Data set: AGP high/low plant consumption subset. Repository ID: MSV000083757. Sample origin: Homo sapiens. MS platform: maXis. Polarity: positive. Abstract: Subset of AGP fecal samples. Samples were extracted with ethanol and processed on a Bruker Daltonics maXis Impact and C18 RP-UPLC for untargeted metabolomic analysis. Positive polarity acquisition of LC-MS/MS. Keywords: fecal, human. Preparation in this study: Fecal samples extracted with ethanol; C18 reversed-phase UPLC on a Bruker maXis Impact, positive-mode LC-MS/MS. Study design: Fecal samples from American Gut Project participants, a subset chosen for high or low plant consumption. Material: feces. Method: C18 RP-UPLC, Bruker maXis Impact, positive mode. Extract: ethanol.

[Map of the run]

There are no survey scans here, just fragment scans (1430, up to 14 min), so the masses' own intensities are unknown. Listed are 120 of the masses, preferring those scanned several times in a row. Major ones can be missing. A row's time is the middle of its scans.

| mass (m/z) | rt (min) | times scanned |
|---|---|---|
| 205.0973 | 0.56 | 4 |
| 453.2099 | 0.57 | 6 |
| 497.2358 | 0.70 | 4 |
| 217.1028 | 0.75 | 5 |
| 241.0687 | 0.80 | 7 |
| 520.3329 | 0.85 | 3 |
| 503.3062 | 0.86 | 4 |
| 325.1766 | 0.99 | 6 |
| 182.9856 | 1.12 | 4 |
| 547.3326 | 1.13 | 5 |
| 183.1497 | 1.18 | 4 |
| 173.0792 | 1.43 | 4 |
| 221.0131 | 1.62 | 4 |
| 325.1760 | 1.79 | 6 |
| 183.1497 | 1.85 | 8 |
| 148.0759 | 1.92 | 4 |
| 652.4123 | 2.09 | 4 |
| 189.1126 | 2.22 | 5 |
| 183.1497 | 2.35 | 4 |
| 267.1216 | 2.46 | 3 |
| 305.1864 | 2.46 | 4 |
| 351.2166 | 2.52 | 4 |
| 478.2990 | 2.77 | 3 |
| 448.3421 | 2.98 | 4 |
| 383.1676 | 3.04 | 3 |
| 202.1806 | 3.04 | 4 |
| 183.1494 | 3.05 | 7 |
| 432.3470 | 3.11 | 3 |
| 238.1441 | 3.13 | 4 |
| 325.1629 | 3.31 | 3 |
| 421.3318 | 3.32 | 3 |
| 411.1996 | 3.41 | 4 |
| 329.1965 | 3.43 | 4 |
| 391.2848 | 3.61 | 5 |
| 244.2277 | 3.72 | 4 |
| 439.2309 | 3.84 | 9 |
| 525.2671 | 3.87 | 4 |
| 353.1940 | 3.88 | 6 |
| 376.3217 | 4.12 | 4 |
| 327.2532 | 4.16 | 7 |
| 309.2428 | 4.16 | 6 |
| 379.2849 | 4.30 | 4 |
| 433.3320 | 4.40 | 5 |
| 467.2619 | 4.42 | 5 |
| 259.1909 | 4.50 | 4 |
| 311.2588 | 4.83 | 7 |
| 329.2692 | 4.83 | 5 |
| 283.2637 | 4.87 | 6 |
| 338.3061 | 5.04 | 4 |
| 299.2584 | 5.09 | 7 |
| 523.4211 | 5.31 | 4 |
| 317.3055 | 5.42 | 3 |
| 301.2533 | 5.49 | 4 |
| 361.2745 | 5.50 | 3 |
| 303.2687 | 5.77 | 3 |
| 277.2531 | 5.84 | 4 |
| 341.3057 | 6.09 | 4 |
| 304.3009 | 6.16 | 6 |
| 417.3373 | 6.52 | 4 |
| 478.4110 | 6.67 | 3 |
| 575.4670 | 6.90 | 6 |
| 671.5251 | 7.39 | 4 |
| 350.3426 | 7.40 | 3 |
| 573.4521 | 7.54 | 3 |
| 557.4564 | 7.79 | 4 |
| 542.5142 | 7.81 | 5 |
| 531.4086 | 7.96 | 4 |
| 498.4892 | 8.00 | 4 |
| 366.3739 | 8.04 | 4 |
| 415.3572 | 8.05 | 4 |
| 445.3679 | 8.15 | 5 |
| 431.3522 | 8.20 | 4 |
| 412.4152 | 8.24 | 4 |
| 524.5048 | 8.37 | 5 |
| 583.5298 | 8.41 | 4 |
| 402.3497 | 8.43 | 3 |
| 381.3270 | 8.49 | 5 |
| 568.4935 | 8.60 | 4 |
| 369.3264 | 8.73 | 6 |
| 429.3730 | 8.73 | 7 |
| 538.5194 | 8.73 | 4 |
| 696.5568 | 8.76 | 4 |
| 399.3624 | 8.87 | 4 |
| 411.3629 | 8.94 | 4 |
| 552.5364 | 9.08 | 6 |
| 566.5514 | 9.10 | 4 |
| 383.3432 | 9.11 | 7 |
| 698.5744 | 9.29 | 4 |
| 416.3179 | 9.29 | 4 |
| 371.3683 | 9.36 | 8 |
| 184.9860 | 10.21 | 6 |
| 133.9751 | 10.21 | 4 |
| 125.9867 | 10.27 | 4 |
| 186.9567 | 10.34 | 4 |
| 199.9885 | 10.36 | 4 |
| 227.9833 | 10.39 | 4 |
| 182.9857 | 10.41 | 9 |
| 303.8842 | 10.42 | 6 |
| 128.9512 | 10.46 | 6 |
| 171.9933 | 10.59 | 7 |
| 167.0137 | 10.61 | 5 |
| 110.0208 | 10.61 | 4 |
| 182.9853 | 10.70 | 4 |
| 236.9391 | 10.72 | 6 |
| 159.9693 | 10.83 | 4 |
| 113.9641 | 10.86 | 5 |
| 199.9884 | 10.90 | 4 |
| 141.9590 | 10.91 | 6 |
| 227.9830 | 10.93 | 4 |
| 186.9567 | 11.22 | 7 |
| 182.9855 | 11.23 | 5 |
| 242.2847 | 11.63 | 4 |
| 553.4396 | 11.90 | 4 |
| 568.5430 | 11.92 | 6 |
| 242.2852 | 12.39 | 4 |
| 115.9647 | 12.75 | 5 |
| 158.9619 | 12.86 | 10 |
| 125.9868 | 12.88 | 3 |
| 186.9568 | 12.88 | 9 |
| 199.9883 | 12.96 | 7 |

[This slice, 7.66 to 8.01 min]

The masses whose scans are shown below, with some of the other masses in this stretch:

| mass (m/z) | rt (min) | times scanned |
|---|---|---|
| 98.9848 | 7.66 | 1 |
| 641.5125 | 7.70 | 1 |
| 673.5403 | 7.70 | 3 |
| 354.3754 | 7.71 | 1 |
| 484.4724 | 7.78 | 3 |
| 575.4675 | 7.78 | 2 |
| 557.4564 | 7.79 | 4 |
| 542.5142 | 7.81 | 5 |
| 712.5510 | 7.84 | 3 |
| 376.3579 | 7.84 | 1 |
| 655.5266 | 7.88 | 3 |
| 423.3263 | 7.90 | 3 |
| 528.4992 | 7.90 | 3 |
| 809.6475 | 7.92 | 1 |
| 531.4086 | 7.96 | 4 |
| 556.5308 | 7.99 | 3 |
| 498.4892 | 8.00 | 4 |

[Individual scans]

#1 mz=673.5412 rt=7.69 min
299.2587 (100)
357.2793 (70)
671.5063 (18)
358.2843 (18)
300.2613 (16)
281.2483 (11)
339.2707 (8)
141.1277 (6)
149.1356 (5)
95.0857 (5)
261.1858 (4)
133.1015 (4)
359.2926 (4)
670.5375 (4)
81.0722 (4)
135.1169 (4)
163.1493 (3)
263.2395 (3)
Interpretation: Tentatively CCCCCCCCC=CCCCCCCCC(=O)OC1CCC2(C)C(C1)CC(O)C1C2CC(O)C2(C)C(C(C)CCC(=O)O)CCC12 or a related isomer (C42H72O6, [M+H]+). Estimated probability 0.58.
Peaks: 95.0857 = C7H11+ | 141.1277 = C9H17O+ | 261.1858 = C17H25O2+ | 281.2483 = C18H33O2+ | 299.2587 = C18H35O3+ | 339.2707 = C24H35O+ | 357.2793 = C24H37O2+

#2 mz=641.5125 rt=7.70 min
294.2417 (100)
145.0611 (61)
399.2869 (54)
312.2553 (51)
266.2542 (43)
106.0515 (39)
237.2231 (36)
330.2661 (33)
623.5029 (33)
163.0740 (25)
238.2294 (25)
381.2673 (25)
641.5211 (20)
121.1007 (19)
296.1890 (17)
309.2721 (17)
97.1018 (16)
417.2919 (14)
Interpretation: Tentative composition C36H69N2O7+. A better scan would help confirm this.

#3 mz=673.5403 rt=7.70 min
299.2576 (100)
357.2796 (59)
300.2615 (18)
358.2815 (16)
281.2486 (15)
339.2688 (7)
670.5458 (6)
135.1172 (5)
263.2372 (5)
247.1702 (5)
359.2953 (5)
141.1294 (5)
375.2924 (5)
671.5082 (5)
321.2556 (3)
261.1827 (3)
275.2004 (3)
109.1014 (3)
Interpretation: Tentative composition C42H73O6+.

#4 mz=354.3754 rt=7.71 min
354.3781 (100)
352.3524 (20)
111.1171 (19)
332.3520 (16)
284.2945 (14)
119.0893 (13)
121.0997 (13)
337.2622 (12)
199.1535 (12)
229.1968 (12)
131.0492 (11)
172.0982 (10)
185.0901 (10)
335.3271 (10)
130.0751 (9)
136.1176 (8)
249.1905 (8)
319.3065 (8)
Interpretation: Fragments with one fitting formula: 131.0492 C9H7O+, 111.1171 C8H15+.

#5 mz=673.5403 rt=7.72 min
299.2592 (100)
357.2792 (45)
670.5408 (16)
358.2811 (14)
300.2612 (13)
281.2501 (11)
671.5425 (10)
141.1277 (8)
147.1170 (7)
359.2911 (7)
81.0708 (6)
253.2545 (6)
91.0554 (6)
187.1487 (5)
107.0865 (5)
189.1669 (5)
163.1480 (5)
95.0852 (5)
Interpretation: Tentatively CCCCCCCCC=CCCCCCCCC(=O)OC1CCC2(C)C(C1)CC(O)C1C2CC(O)C2(C)C(C(C)CCC(=O)O)CCC12 or a related isomer (C42H72O6, [M+H]+). Estimated probability 0.57.
Peaks: 81.0708 = C6H9+ | 91.0554 = C7H7+ | 95.0852 = C7H11+ | 107.0865 = C8H11+ | 141.1277 = C9H17O+ | 147.1170 = C11H15+ | 163.1480 = C12H19+ | 187.1487 = C14H19+ | 253.2545 = C17H33O+ | 299.2592 = C18H35O3+ | 357.2792 = C24H37O2+

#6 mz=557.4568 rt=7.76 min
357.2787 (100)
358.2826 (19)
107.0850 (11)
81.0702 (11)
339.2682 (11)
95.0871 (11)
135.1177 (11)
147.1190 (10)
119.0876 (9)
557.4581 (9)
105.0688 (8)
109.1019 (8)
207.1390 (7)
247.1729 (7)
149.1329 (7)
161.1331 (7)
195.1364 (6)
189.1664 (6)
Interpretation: The ion is C36H61O4+.

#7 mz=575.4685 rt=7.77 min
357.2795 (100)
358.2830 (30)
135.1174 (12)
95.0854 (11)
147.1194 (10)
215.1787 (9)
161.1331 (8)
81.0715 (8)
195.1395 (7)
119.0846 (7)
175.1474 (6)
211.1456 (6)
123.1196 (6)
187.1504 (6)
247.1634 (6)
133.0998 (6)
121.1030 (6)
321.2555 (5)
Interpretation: Tentative composition C36H63O5+. Estimated probability 0.60.
Peaks: 95.0854 = C7H11+ | 135.1174 = C10H15+ | 161.1331 = C12H17+ | 195.1395 = C12H19O2+ | 357.2795 = C24H37O2+
Candidates for C36H62O5 [M+H]+, with the chance of each: CCCCCCCCCCCC(=O)OC1CCC2(C)C(CCC3C2CC(O)C2(C)C(C(C)CCC(=O)O)CCC32)C1: 14% | none of these: 86%

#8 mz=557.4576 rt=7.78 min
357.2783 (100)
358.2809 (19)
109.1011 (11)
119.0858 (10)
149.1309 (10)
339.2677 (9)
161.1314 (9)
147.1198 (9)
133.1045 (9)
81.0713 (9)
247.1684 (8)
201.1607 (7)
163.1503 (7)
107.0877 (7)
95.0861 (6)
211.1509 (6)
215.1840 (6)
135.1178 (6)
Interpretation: Tentative composition C36H61O4+. This spectrum alone may not be enough to confirm it.

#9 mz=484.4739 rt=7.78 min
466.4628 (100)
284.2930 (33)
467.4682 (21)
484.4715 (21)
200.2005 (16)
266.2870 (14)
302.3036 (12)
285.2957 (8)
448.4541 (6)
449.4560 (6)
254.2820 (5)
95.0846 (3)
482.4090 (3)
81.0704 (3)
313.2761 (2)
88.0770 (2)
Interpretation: Lipid Cer 30:0;O2 (C30H61NO3, [M+H]+), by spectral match. Sum composition; the individual chains are not resolved.
Peaks: 448.4541 = C30H58NO+ | 466.4628 = C30H60NO2+ | 484.4715 = precursor

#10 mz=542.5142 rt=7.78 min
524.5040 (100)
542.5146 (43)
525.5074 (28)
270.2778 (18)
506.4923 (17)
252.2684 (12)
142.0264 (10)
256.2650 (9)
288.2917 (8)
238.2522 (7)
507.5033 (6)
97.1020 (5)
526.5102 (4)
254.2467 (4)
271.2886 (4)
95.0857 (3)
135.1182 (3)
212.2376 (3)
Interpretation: The ion is C33H68NO4+.

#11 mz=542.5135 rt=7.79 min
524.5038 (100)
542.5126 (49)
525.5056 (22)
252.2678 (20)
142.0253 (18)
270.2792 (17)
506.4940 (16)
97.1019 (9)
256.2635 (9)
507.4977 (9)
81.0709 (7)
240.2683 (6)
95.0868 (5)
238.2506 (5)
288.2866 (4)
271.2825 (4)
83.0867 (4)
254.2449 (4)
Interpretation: Tentative composition C33H68NO4+. A better scan would help confirm this.

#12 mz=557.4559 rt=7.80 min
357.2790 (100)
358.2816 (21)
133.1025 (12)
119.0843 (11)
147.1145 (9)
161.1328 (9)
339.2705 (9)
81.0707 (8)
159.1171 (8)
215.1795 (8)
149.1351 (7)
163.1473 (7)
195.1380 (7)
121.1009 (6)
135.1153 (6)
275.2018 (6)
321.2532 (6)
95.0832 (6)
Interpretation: The ion is C36H61O4+.

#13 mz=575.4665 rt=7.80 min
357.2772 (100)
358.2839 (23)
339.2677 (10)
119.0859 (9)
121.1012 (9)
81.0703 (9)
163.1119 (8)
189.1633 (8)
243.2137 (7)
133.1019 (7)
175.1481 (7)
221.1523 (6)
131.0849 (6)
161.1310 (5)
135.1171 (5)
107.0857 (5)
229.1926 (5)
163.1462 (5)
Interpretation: Tentative composition C36H63O5+. This spectrum alone may not be enough to confirm it.

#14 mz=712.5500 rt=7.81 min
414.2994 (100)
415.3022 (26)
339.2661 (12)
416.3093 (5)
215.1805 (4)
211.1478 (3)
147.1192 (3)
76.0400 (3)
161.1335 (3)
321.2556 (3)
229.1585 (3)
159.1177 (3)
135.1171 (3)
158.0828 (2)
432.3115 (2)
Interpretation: Tentative composition C44H74NO6+. A better scan would help confirm this. Estimated probability 0.87.

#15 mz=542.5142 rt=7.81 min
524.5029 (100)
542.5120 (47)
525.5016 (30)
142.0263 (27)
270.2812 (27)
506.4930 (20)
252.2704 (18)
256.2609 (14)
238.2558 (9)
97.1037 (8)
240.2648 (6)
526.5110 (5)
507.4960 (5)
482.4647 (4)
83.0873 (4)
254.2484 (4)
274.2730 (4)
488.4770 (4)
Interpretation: The ion is C33H68NO4+. A better scan would help confirm this.

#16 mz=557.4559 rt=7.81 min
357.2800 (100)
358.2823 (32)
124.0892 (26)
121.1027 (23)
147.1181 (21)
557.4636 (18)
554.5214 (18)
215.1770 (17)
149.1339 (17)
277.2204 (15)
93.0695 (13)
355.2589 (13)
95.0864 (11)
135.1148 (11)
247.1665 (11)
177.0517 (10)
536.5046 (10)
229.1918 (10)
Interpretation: The ion is C36H61O4+. Estimated probability 0.94. Likely class: Steroids and steroid derivatives. A better scan would help confirm this.
Peaks: 93.0695 = C7H9+ | 95.0864 = C7H11+ | 121.1027 = C9H13+ | 147.1181 = C11H15+ | 149.1339 = C11H17+ | 357.2800 = C24H37O2+ | 557.4636 = precursor

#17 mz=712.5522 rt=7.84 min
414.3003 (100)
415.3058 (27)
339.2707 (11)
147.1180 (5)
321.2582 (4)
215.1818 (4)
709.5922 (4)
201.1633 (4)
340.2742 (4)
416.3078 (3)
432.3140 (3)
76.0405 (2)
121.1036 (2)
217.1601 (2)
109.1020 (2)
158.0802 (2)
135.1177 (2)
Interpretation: The ion is C44H74NO6+. Estimated probability 0.98. Likely class: Steroids and steroid derivatives.
Peaks: 147.1180 = C11H15+ | 339.2707 = C24H35O+

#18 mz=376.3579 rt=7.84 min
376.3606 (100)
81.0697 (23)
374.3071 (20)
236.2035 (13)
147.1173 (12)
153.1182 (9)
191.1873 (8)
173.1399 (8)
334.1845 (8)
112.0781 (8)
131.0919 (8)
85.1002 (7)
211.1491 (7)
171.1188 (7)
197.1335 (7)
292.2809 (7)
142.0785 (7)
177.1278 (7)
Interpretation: Tentative composition C25H46NO+.

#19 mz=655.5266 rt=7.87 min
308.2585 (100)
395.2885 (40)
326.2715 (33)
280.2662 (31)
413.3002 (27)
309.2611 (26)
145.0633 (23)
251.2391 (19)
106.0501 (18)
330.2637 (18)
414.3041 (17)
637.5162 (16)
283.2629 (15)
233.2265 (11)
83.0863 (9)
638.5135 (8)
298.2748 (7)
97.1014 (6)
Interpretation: Ion C37H71N2O7+, likely [M+H]+ of C37H70N2O7; structure open.

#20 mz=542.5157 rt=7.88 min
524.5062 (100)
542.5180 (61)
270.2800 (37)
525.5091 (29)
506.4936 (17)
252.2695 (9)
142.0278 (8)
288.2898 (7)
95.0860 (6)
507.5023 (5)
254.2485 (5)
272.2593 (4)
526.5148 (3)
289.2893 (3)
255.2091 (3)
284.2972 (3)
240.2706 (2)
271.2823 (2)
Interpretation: Ion C33H68NO4+, likely [M+H]+ of C33H67NO4; structure open. Estimated probability 0.98.
Peaks: 95.0860 = C7H11+ | 252.2695 = C17H34N+ | 254.2485 = C16H32NO+ | 270.2800 = C17H36NO+ | 524.5062 = C33H66NO3+ | 542.5180 = precursor

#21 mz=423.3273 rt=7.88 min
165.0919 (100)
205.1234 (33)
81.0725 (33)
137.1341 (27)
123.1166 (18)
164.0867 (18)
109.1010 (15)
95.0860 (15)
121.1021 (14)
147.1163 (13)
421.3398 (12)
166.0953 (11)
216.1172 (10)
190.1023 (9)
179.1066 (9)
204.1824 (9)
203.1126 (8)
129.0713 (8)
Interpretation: The ion is C29H43O2+. A better scan would help confirm this. Estimated probability 0.95.
Peaks: 95.0860 = C7H11+ | 109.1010 = C8H13+ | 121.1021 = C9H13+ | 123.1166 = C9H15+ | 129.0713 = C10H9+ | 165.0919 = C10H13O2+ | 179.1066 = C11H15O2+ | 205.1234 = C13H17O2+
Candidates, with the chance of each: Vatiquinone, CC(C)=CCCC(C)=CCCC(C)=CCCC(C)(O)CCC1=C(C)C(=O)C(C)=C(C)C1=O as [M+H-H2O]+: 29% | CC(C)=CCCC(C)=CC=CC(C)=CCCC1(C)CCc2c(C)c(O)c(C)c(C)c2O1 as [M+H]+: 9% | none of these: 62%

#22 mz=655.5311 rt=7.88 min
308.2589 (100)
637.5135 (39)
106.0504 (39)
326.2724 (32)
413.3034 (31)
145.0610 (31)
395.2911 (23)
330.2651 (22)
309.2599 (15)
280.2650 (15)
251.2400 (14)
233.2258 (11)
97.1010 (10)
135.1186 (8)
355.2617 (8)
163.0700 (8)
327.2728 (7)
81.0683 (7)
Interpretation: Fragments with one fitting formula: 145.0610 C5H9N2O3+, 106.0504 C3H8NO3+.

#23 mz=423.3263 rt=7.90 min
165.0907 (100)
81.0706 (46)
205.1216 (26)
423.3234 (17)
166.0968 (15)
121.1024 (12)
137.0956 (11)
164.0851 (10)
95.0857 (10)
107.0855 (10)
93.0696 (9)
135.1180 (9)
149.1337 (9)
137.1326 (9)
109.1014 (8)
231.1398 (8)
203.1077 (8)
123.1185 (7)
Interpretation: The ion is C29H43O2+.

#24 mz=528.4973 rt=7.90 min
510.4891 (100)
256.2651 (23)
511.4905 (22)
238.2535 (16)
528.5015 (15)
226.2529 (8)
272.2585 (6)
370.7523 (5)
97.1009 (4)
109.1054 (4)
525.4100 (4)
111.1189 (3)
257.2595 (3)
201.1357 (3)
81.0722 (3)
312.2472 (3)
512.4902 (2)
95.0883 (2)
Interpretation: Tentatively the lipid Cer 32:0;O3 (C32H65NO4, [M+H]+). Estimated probability 0.53.
Peaks: 97.1009 = C7H13+ | 226.2529 = C15H32N+ | 238.2535 = C16H32N+ | 256.2651 = C16H34NO+ | 510.4891 = C32H64NO3+ | 528.5015 = precursor

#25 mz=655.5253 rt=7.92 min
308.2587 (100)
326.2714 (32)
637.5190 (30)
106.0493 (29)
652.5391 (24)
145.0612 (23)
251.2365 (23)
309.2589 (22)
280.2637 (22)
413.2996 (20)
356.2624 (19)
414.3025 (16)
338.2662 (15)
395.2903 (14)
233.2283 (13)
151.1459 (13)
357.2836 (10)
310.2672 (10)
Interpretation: Ion C37H71N2O7+, likely [M+H]+ of C37H70N2O7; structure open.

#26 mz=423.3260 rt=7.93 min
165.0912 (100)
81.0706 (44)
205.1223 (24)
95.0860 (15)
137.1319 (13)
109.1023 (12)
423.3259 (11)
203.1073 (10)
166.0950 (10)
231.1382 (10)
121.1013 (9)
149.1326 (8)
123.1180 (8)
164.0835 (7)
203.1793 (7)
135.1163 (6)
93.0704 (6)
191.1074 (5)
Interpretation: The ion is C29H43O2+. Estimated probability 1.00.
Peaks: 81.0706 = C6H9+ | 93.0704 = C7H9+ | 95.0860 = C7H11+ | 109.1023 = C8H13+ | 121.1013 = C9H13+ | 123.1180 = C9H15+ | 149.1326 = C11H17+ | 165.0912 = C10H13O2+ | 191.1074 = C12H15O2+ | 203.1073 = C13H15O2+ | 203.1793 = C15H23+ | 205.1223 = C13H17O2+ | 231.1382 = C15H19O2+ | 423.3259 = precursor

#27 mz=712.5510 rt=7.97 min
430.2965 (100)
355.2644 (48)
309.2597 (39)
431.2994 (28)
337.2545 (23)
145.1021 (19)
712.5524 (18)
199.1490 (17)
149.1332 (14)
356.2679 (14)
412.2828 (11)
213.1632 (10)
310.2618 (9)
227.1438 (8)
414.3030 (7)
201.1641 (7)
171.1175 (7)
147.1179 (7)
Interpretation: Ion C44H74NO6+, likely [M+H]+ of C44H73NO6; structure open. Estimated probability 0.91.
Peaks: 145.1021 = C11H13+ | 147.1179 = C11H15+ | 149.1332 = C11H17+ | 171.1175 = C13H15+ | 199.1490 = C15H19+ | 201.1641 = C15H21+ | 227.1438 = C16H19O+ | 309.2597 = C23H33+ | 337.2545 = C24H33O+ | 355.2644 = C24H35O2+ | 412.2828 = C23H40O6+• | 414.3030 = C26H40NO3+ | 430.2965 = C26H40NO4+ | 712.5524 = precursor
Candidates for C44H73NO6 [M+H]+, with the chance of each: CCCCCCCCC=CCCCCCCCC(=O)OC1CCC2(C)C(CCC3C2CC(=O)C2(C)C(C(C)CCC(=O)NCC(=O)O)CCC32)C1 (in silico): 16% | none of these: 84%

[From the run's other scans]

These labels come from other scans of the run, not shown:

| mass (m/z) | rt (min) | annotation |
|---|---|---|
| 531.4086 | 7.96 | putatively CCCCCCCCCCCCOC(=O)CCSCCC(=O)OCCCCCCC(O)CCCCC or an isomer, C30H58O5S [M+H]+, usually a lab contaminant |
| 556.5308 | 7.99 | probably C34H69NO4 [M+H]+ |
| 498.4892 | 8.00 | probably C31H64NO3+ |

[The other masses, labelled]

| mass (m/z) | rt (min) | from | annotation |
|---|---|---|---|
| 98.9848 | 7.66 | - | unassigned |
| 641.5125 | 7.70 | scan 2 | tentatively C36H69N2O7+ |
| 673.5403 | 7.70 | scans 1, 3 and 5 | tentatively CCCCCCCCC=CCCCCCCCC(=O)OC1CCC2(C)C(C1)CC(O)C1C2CC(O)C2(C)C(C(C)CCC(=O)O)CCC12 or an isomer, C42H72O6 [M+H]+ |
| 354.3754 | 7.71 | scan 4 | unassigned |
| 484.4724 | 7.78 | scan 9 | putatively Cer 30:0;O2, C30H61NO3 [M+H]+ |
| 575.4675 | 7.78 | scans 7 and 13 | tentatively C36H63O5+ |
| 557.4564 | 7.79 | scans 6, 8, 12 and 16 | probably C36H61O4+ |
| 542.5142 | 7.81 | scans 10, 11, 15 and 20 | probably C33H67NO4 [M+H]+ |
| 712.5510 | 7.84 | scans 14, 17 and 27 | probably C44H73NO6 [M+H]+ |
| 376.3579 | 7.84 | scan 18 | tentatively C25H46NO+ |
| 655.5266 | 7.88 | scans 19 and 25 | probably C37H70N2O7 [M+H]+ |
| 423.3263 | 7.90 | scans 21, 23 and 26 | probably C29H43O2+ |
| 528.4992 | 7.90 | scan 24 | tentatively Cer 32:0;O3, C32H65NO4 [M+H]+ |
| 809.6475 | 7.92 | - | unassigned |